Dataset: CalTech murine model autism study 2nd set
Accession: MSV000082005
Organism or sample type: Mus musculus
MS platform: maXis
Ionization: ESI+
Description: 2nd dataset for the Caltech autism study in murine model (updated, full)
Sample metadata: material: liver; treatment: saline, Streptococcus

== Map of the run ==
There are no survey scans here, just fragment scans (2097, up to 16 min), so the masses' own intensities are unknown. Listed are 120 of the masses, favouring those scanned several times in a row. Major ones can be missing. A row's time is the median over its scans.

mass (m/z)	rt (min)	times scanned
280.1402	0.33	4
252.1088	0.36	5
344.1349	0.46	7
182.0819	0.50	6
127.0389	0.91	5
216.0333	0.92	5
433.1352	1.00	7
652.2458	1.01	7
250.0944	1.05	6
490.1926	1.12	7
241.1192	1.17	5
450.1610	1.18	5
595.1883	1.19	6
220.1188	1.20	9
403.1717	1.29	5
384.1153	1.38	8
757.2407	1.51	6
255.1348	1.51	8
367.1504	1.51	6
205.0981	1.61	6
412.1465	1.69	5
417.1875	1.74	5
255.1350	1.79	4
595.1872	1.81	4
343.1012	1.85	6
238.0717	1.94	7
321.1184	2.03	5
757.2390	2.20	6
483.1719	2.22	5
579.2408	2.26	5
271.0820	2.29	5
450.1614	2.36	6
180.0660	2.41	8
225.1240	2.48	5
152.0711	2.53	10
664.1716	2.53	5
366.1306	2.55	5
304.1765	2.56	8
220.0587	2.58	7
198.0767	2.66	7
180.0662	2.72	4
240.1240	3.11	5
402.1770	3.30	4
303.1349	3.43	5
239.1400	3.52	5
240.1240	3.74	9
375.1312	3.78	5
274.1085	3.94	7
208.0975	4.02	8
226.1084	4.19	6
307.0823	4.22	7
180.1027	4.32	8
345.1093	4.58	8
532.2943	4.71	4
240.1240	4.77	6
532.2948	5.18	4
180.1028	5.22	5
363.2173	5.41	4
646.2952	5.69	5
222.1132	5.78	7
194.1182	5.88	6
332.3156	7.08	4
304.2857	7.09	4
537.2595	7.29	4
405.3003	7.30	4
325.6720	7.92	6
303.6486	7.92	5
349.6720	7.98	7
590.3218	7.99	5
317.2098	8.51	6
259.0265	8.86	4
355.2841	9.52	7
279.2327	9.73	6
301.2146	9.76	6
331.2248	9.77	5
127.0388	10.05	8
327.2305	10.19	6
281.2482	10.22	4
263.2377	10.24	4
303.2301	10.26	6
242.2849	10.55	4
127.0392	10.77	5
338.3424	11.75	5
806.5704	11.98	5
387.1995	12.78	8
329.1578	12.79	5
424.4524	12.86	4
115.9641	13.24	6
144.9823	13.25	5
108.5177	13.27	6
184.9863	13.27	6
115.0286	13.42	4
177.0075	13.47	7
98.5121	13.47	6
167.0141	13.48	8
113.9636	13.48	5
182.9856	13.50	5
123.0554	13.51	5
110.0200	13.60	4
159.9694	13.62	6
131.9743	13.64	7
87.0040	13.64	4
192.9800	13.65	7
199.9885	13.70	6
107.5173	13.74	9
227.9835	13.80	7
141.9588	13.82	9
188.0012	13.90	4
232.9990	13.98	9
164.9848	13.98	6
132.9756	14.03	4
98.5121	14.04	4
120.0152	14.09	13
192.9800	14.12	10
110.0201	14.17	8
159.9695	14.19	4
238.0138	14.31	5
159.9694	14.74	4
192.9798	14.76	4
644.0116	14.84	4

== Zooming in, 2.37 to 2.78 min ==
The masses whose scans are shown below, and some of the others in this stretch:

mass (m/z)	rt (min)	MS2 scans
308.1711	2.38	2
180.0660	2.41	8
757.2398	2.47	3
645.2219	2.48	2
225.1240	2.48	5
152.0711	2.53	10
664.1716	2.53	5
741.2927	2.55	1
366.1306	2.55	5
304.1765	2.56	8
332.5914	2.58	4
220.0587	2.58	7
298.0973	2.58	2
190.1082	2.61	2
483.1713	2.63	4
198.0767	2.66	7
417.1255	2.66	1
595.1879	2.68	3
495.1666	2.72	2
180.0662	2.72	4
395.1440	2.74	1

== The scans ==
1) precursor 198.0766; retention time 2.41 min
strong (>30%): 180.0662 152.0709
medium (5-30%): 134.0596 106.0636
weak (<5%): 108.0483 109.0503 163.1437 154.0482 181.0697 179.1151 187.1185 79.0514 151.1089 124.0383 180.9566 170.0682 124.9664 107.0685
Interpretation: Ion formula C9H12NO4+; adduct and structure open. This ion alone may not settle the call. Confidence 0.90.
Peaks:
- m/z 109.0503 C3H9O4+
- m/z 134.0596 C8H8NO+
- m/z 152.0709 C8H10NO2+
- m/z 180.0662 C9H10NO3+

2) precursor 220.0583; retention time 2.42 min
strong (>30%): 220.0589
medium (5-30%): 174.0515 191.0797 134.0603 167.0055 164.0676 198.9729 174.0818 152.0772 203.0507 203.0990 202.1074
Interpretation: Ion formula C9H11NNaO4+; adduct and structure open. This ion alone may not settle the call.

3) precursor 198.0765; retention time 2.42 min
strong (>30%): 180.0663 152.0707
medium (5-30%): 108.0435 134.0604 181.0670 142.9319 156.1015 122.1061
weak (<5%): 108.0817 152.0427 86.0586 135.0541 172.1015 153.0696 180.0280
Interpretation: C9H12NO4+; most likely C9H11NO4 as [M+H]+. No structure assigned. Confidence 0.95.
Candidates for C9H11NO4 [M+H]+, with the chance of each:
- 2-[2-formyl-5-(hydroxymethyl)pyrrol-1-yl]propanoic acid, CC(C(=O)O)n1c(C=O)ccc1CO (in silico) (7%)
- alapyridaine, CC(C(=O)[O-])[n+]1cc(O)ccc1CO (4%)
- none of these (89%)
Peaks:
- m/z 108.0435 C6H6NO+
- m/z 108.0817 C7H10N+
- m/z 134.0604 C8H8NO+
- m/z 152.0707 C8H10NO2+
- m/z 180.0663 C9H10NO3+

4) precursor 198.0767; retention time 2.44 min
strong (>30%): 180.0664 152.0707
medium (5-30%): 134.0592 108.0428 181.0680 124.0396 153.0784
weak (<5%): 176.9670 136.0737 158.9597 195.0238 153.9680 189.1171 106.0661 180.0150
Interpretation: C9H12NO4+; most likely C9H11NO4 as [M+H]+. No structure assigned. Confidence 0.95.
Candidates for C9H11NO4 [M+H]+, with the chance of each:
- 2-[2-formyl-5-(hydroxymethyl)pyrrol-1-yl]propanoic acid, CC(C(=O)O)n1c(C=O)ccc1CO (in silico) (7%)
- alapyridaine, CC(C(=O)[O-])[n+]1cc(O)ccc1CO (4%)
- none of these (89%)
Peaks:
- m/z 124.0396 C6H6NO2+
- m/z 134.0592 C8H8NO+
- m/z 152.0707 C8H10NO2+
- m/z 180.0664 C9H10NO3+

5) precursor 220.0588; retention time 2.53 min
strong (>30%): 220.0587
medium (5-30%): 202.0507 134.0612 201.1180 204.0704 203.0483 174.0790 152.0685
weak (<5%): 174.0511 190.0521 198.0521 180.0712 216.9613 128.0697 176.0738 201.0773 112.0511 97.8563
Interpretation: Elutes with scan 3, and together they fit one molecule, C9H11NO4, as [M+H]+ there and [M+Na]+ here. That would make the ion C9H11NNaO4+.

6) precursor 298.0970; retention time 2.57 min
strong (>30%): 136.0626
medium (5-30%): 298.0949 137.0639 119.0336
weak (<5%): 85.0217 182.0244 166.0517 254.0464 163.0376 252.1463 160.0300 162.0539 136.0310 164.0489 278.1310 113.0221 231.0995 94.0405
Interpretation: Tentatively 5'-methylthioadenosine, CSCC1OC(n2cnc3c(N)ncnc32)C(O)C1O or a related isomer (C11H15N5O3S, [M+H]+). Confidence 0.60.
Candidates for C11H15N5O3S [M+H]+, with the chance of each:
- 5'-methylthioadenosine, CSCC1OC(n2cnc3c(N)ncnc32)C(O)C1O (34%)
- none of these (66%)
Peaks:
- m/z 136.0626 C5H6N5+
- m/z 298.0949 C11H16N5O3S+ (precursor)

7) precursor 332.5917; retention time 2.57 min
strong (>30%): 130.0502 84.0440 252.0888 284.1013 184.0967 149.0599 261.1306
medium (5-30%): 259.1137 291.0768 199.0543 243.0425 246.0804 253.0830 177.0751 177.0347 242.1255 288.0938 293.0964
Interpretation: Small ions: 130.0502 C5H8NO3+. No formula scored well. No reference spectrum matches.

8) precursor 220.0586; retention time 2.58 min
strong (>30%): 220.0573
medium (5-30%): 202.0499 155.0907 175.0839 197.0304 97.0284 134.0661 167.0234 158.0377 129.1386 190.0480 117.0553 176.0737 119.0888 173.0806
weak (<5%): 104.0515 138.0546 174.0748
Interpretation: Comes out with scan 3, and the two masses fit one molecule, C9H11NO4, as [M+H]+ there and [M+Na]+ here. So this ion is probably C9H11NNaO4+.

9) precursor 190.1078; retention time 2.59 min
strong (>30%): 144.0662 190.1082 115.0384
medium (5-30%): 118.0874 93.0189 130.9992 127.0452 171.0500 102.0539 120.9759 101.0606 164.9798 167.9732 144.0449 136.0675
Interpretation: Ion formula C8H16NO4+; adduct and structure open. Confidence 0.98.
Peaks:
- m/z 93.0189 C2H5O4+
- m/z 101.0606 C5H9O2+
- m/z 102.0539 C4H8NO2+
- m/z 115.0384 C5H7O3+
- m/z 118.0874 C5H12NO2+
- m/z 144.0662 C6H10NO3+
- m/z 190.1082 C8H16NO4+ (precursor)

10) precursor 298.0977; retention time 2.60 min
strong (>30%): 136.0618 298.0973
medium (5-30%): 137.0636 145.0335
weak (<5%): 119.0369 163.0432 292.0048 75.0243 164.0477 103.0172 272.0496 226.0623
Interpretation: [M+H]+ of C11H15N5O3S, probably 5'-methylthioadenosine, CSCC1OC(n2cnc3c(N)ncnc32)C(O)C1O. Confidence 0.82.
Candidates for C11H15N5O3S [M+H]+, with the chance of each:
- 5'-methylthioadenosine, CSCC1OC(n2cnc3c(N)ncnc32)C(O)C1O (82%)
- none of these (18%)
Peaks:
- m/z 136.0618 C5H6N5+ protonated adenine
- m/z 298.0973 C11H16N5O3S+ (precursor)

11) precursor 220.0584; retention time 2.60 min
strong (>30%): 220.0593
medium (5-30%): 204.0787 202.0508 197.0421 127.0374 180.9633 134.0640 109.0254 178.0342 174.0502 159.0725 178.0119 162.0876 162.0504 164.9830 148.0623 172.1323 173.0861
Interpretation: Elutes with scan 3, and the two masses fit one molecule, C9H11NO4, as [M+H]+ there and [M+Na]+ here. The ion is then C9H11NNaO4+.

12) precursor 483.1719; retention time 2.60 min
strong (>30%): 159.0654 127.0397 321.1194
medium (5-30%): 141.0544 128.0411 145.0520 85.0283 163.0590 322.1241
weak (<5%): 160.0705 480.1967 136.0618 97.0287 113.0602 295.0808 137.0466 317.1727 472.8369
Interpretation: C19H31O14+; most likely C19H30O14 as [M+H]+. No structure assigned. Confidence 0.86.
Peaks:
- m/z 85.0283 C4H5O2+
- m/z 127.0397 C6H7O3+
- m/z 141.0544 C7H9O3+
- m/z 159.0654 C7H11O4+
- m/z 321.1194 C13H21O9+

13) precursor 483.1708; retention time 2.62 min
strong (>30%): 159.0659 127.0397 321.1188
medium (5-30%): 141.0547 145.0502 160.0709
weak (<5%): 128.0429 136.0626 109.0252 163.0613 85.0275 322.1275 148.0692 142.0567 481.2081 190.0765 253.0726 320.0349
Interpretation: C19H31O14+; most likely C19H30O14 as [M+H]+. No structure assigned. Confidence 0.87.
Peaks:
- m/z 127.0397 C6H7O3+
- m/z 141.0547 C7H9O3+
- m/z 145.0502 C6H9O4+
- m/z 159.0659 C7H11O4+
- m/z 321.1188 C13H21O9+

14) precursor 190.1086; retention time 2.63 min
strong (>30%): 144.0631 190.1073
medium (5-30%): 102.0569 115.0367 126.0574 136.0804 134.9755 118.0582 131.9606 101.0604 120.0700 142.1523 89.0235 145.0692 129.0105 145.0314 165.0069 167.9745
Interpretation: Ion formula C8H16NO4+; adduct and structure open. A better scan would help confirm this. Much of the strong signal is not assigned to this ion.

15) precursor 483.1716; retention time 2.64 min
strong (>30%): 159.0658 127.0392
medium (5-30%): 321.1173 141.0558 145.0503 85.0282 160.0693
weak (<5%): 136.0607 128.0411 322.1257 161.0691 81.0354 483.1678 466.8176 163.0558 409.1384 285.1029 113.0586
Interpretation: C19H31O14+; most likely C19H30O14 as [M+H]+. No structure assigned. Confidence 0.87.
Peaks:
- m/z 85.0282 C4H5O2+
- m/z 127.0392 C6H7O3+
- m/z 141.0558 C7H9O3+
- m/z 145.0503 C6H9O4+
- m/z 159.0658 C7H11O4+
- m/z 321.1173 C13H21O9+
- m/z 483.1678 C19H31O14+ (precursor)

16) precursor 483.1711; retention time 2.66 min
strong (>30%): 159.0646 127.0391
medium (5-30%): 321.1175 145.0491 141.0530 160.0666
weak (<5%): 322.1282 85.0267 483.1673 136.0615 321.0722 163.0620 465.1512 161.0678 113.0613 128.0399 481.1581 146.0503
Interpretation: C19H31O14+; most likely C19H30O14 as [M+H]+. No structure assigned. Confidence 0.88.
Peaks:
- m/z 127.0391 C6H7O3+
- m/z 145.0491 C6H9O4+
- m/z 159.0646 C7H11O4+
- m/z 321.1175 C13H21O9+
- m/z 483.1673 C19H31O14+ (precursor)

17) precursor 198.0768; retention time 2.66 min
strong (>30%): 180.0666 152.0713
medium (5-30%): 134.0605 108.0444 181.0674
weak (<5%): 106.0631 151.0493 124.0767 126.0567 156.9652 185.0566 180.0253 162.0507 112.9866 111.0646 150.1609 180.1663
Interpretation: C9H12NO4+; most likely C9H11NO4 as [M+H]+. No structure assigned. Confidence 0.96.
Candidates for C9H11NO4 [M+H]+, with the chance of each:
- 2-[2-formyl-5-(hydroxymethyl)pyrrol-1-yl]propanoic acid, CC(C(=O)O)n1c(C=O)ccc1CO (in silico) (7%)
- alapyridaine, CC(C(=O)[O-])[n+]1cc(O)ccc1CO (4%)
- none of these (89%)
Peaks:
- m/z 108.0444 C6H6NO+
- m/z 134.0605 C8H8NO+
- m/z 152.0713 C8H10NO2+
- m/z 180.0666 C9H10NO3+

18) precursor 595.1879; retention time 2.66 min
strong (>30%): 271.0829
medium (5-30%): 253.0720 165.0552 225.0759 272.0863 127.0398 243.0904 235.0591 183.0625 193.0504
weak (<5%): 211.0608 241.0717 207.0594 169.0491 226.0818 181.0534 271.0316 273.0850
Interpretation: Ion formula probably C24H35O17+. Confidence 0.69.
Peaks:
- m/z 127.0398 C6H7O3+
- m/z 165.0552 C9H9O3+
- m/z 193.0504 C10H9O4+
- m/z 211.0608 C10H11O5+
- m/z 225.0759 C11H13O5+
- m/z 235.0591 C12H11O5+
- m/z 253.0720 C12H13O6+
- m/z 271.0829 C12H15O7+

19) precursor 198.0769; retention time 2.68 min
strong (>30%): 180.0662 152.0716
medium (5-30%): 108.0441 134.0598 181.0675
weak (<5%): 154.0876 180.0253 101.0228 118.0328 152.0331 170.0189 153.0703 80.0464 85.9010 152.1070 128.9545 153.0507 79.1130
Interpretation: Level 3: related to the [M+H]+ ion of DIBOA, O=C1C(O)Oc2ccccc2N1O, with +CH4 (+16.0313 Da). So [M+H]+ of C9H11NO4. The formula is firmer than the structure.
Peaks:
- m/z 108.0441 C6H6NO+
- m/z 134.0598 C8H8NO+
- m/z 152.0716 C8H10NO2+
- m/z 154.0876 C8H12NO2+
- m/z 180.0662 C9H10NO3+

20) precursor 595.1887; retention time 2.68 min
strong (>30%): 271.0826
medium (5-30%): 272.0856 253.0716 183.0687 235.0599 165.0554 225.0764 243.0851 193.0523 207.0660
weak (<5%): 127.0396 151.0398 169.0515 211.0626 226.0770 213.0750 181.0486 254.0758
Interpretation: Ion formula probably C24H35O17+. Confidence 0.69.
Peaks:
- m/z 127.0396 C6H7O3+
- m/z 165.0554 C9H9O3+
- m/z 207.0660 C11H11O4+
- m/z 225.0764 C11H13O5+
- m/z 235.0599 C12H11O5+
- m/z 243.0851 C11H15O6+
- m/z 253.0716 C12H13O6+
- m/z 271.0826 C12H15O7+

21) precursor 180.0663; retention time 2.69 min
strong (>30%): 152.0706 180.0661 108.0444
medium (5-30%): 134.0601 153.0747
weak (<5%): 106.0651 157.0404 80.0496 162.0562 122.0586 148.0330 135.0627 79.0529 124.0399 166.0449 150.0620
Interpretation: This mass peaks at the same time as that of scan 3, and the two masses fit one molecule, C9H11NO4, as [M+H]+ there and [M+H-H2O]+ here. So this ion is probably C9H10NO3+.
Peaks:
- m/z 106.0651 C7H8N+
- m/z 108.0444 C6H6NO+
- m/z 134.0601 C8H8NO+
- m/z 152.0706 C8H10NO2+
- m/z 180.0661 C9H10NO3+ (precursor)

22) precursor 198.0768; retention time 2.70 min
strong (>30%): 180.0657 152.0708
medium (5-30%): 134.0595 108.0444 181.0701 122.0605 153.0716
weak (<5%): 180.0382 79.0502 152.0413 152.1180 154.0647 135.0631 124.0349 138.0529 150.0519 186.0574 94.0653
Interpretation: C9H12NO4+; most likely C9H11NO4 as [M+H]+. No structure assigned. Confidence 0.95.
Candidates for C9H11NO4 [M+H]+, with the chance of each:
- 2-[2-formyl-5-(hydroxymethyl)pyrrol-1-yl]propanoic acid, CC(C(=O)O)n1c(C=O)ccc1CO (in silico) (7%)
- alapyridaine, CC(C(=O)[O-])[n+]1cc(O)ccc1CO (4%)
- none of these (89%)
Peaks:
- m/z 108.0444 C6H6NO+
- m/z 122.0605 C7H8NO+
- m/z 134.0595 C8H8NO+
- m/z 152.0708 C8H10NO2+
- m/z 180.0657 C9H10NO3+

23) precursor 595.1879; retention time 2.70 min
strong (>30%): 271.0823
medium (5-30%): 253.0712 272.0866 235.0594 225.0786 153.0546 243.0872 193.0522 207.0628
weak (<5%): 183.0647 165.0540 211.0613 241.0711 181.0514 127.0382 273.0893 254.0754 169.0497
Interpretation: Ion formula probably C24H35O17+. Confidence 0.69.
Peaks:
- m/z 153.0546 C8H9O3+
- m/z 235.0594 C12H11O5+
- m/z 243.0872 C11H15O6+
- m/z 253.0712 C12H13O6+
- m/z 271.0823 C12H15O7+

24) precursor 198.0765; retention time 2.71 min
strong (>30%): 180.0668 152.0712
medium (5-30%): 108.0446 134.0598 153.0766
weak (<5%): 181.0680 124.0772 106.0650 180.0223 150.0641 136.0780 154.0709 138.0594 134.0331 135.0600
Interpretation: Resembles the [M+H]+ spectrum of DIBOA (O=C1C(O)Oc2ccccc2N1O, m/z 182.0448); the precursor differs by +CH4. Likely C9H11NO4, observed as [M+H]+. The link is tentative.
Peaks:
- m/z 106.0650 C7H8N+
- m/z 108.0446 C6H6NO+
- m/z 124.0772 C7H10NO+
- m/z 134.0598 C8H8NO+
- m/z 152.0712 C8H10NO2+
- m/z 180.0668 C9H10NO3+

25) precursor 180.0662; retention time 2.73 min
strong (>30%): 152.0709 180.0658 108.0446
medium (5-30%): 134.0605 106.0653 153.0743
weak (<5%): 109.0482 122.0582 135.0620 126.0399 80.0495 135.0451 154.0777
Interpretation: This mass peaks at the same time as that of scan 3, and together they fit one molecule, C9H11NO4, as [M+H]+ there and [M+H-H2O]+ here. The ion is then C9H10NO3+.
Peaks:
- m/z 106.0653 C7H8N+
- m/z 108.0446 C6H6NO+
- m/z 134.0605 C8H8NO+
- m/z 152.0709 C8H10NO2+
- m/z 180.0658 C9H10NO3+ (precursor)

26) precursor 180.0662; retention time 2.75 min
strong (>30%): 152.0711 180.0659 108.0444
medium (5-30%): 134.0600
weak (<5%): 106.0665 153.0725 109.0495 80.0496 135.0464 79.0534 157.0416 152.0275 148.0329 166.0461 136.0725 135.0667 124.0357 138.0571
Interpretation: This mass peaks at the same time as that of scan 3, and together they fit one molecule, C9H11NO4, as [M+H]+ there and [M+H-H2O]+ here. So this ion is probably C9H10NO3+.
Peaks:
- m/z 106.0665 C7H8N+
- m/z 108.0444 C6H6NO+
- m/z 134.0600 C8H8NO+
- m/z 152.0711 C8H10NO2+
- m/z 180.0659 C9H10NO3+ (precursor)

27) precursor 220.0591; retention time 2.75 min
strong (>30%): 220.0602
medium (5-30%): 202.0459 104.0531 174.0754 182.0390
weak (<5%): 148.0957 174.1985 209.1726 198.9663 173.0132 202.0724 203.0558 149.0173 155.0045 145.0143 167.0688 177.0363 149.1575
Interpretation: This mass peaks at the same time as that of scan 3, and together they fit one molecule, C9H11NO4, as [M+H]+ there and [M+Na]+ here. The ion is then C9H11NNaO4+.

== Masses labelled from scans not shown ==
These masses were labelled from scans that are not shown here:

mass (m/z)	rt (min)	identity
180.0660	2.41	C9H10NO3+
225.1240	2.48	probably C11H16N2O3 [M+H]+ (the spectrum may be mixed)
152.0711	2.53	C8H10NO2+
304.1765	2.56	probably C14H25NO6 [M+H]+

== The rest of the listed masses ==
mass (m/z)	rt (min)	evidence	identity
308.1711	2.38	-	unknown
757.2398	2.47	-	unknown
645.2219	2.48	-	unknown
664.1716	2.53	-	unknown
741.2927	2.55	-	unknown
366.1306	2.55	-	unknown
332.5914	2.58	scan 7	unknown
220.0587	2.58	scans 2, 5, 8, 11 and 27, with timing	probably [M+Na]+ of the molecule that gives 198.0767 (C9H11NO4)
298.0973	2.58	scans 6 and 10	likely 5'-methylthioadenosine, C11H15N5O3S [M+H]+
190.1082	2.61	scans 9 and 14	C8H16NO4+
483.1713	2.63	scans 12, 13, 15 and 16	probably C19H30O14 [M+H]+
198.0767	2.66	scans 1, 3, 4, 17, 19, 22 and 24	probably C9H11NO4 [M+H]+
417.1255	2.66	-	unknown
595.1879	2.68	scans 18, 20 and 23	tentatively C24H35O17+
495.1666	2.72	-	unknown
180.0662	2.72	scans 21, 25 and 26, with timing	probably [M+H-H2O]+ of the molecule that gives 198.0767 (C9H11NO4)
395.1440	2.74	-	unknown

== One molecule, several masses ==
- At 2.66 min, 3 masses probably come from one molecule, C9H11NO4: 198.0767 [M+H]+, 220.0587 [M+Na]+ and 180.0662 [M+H-H2O]+.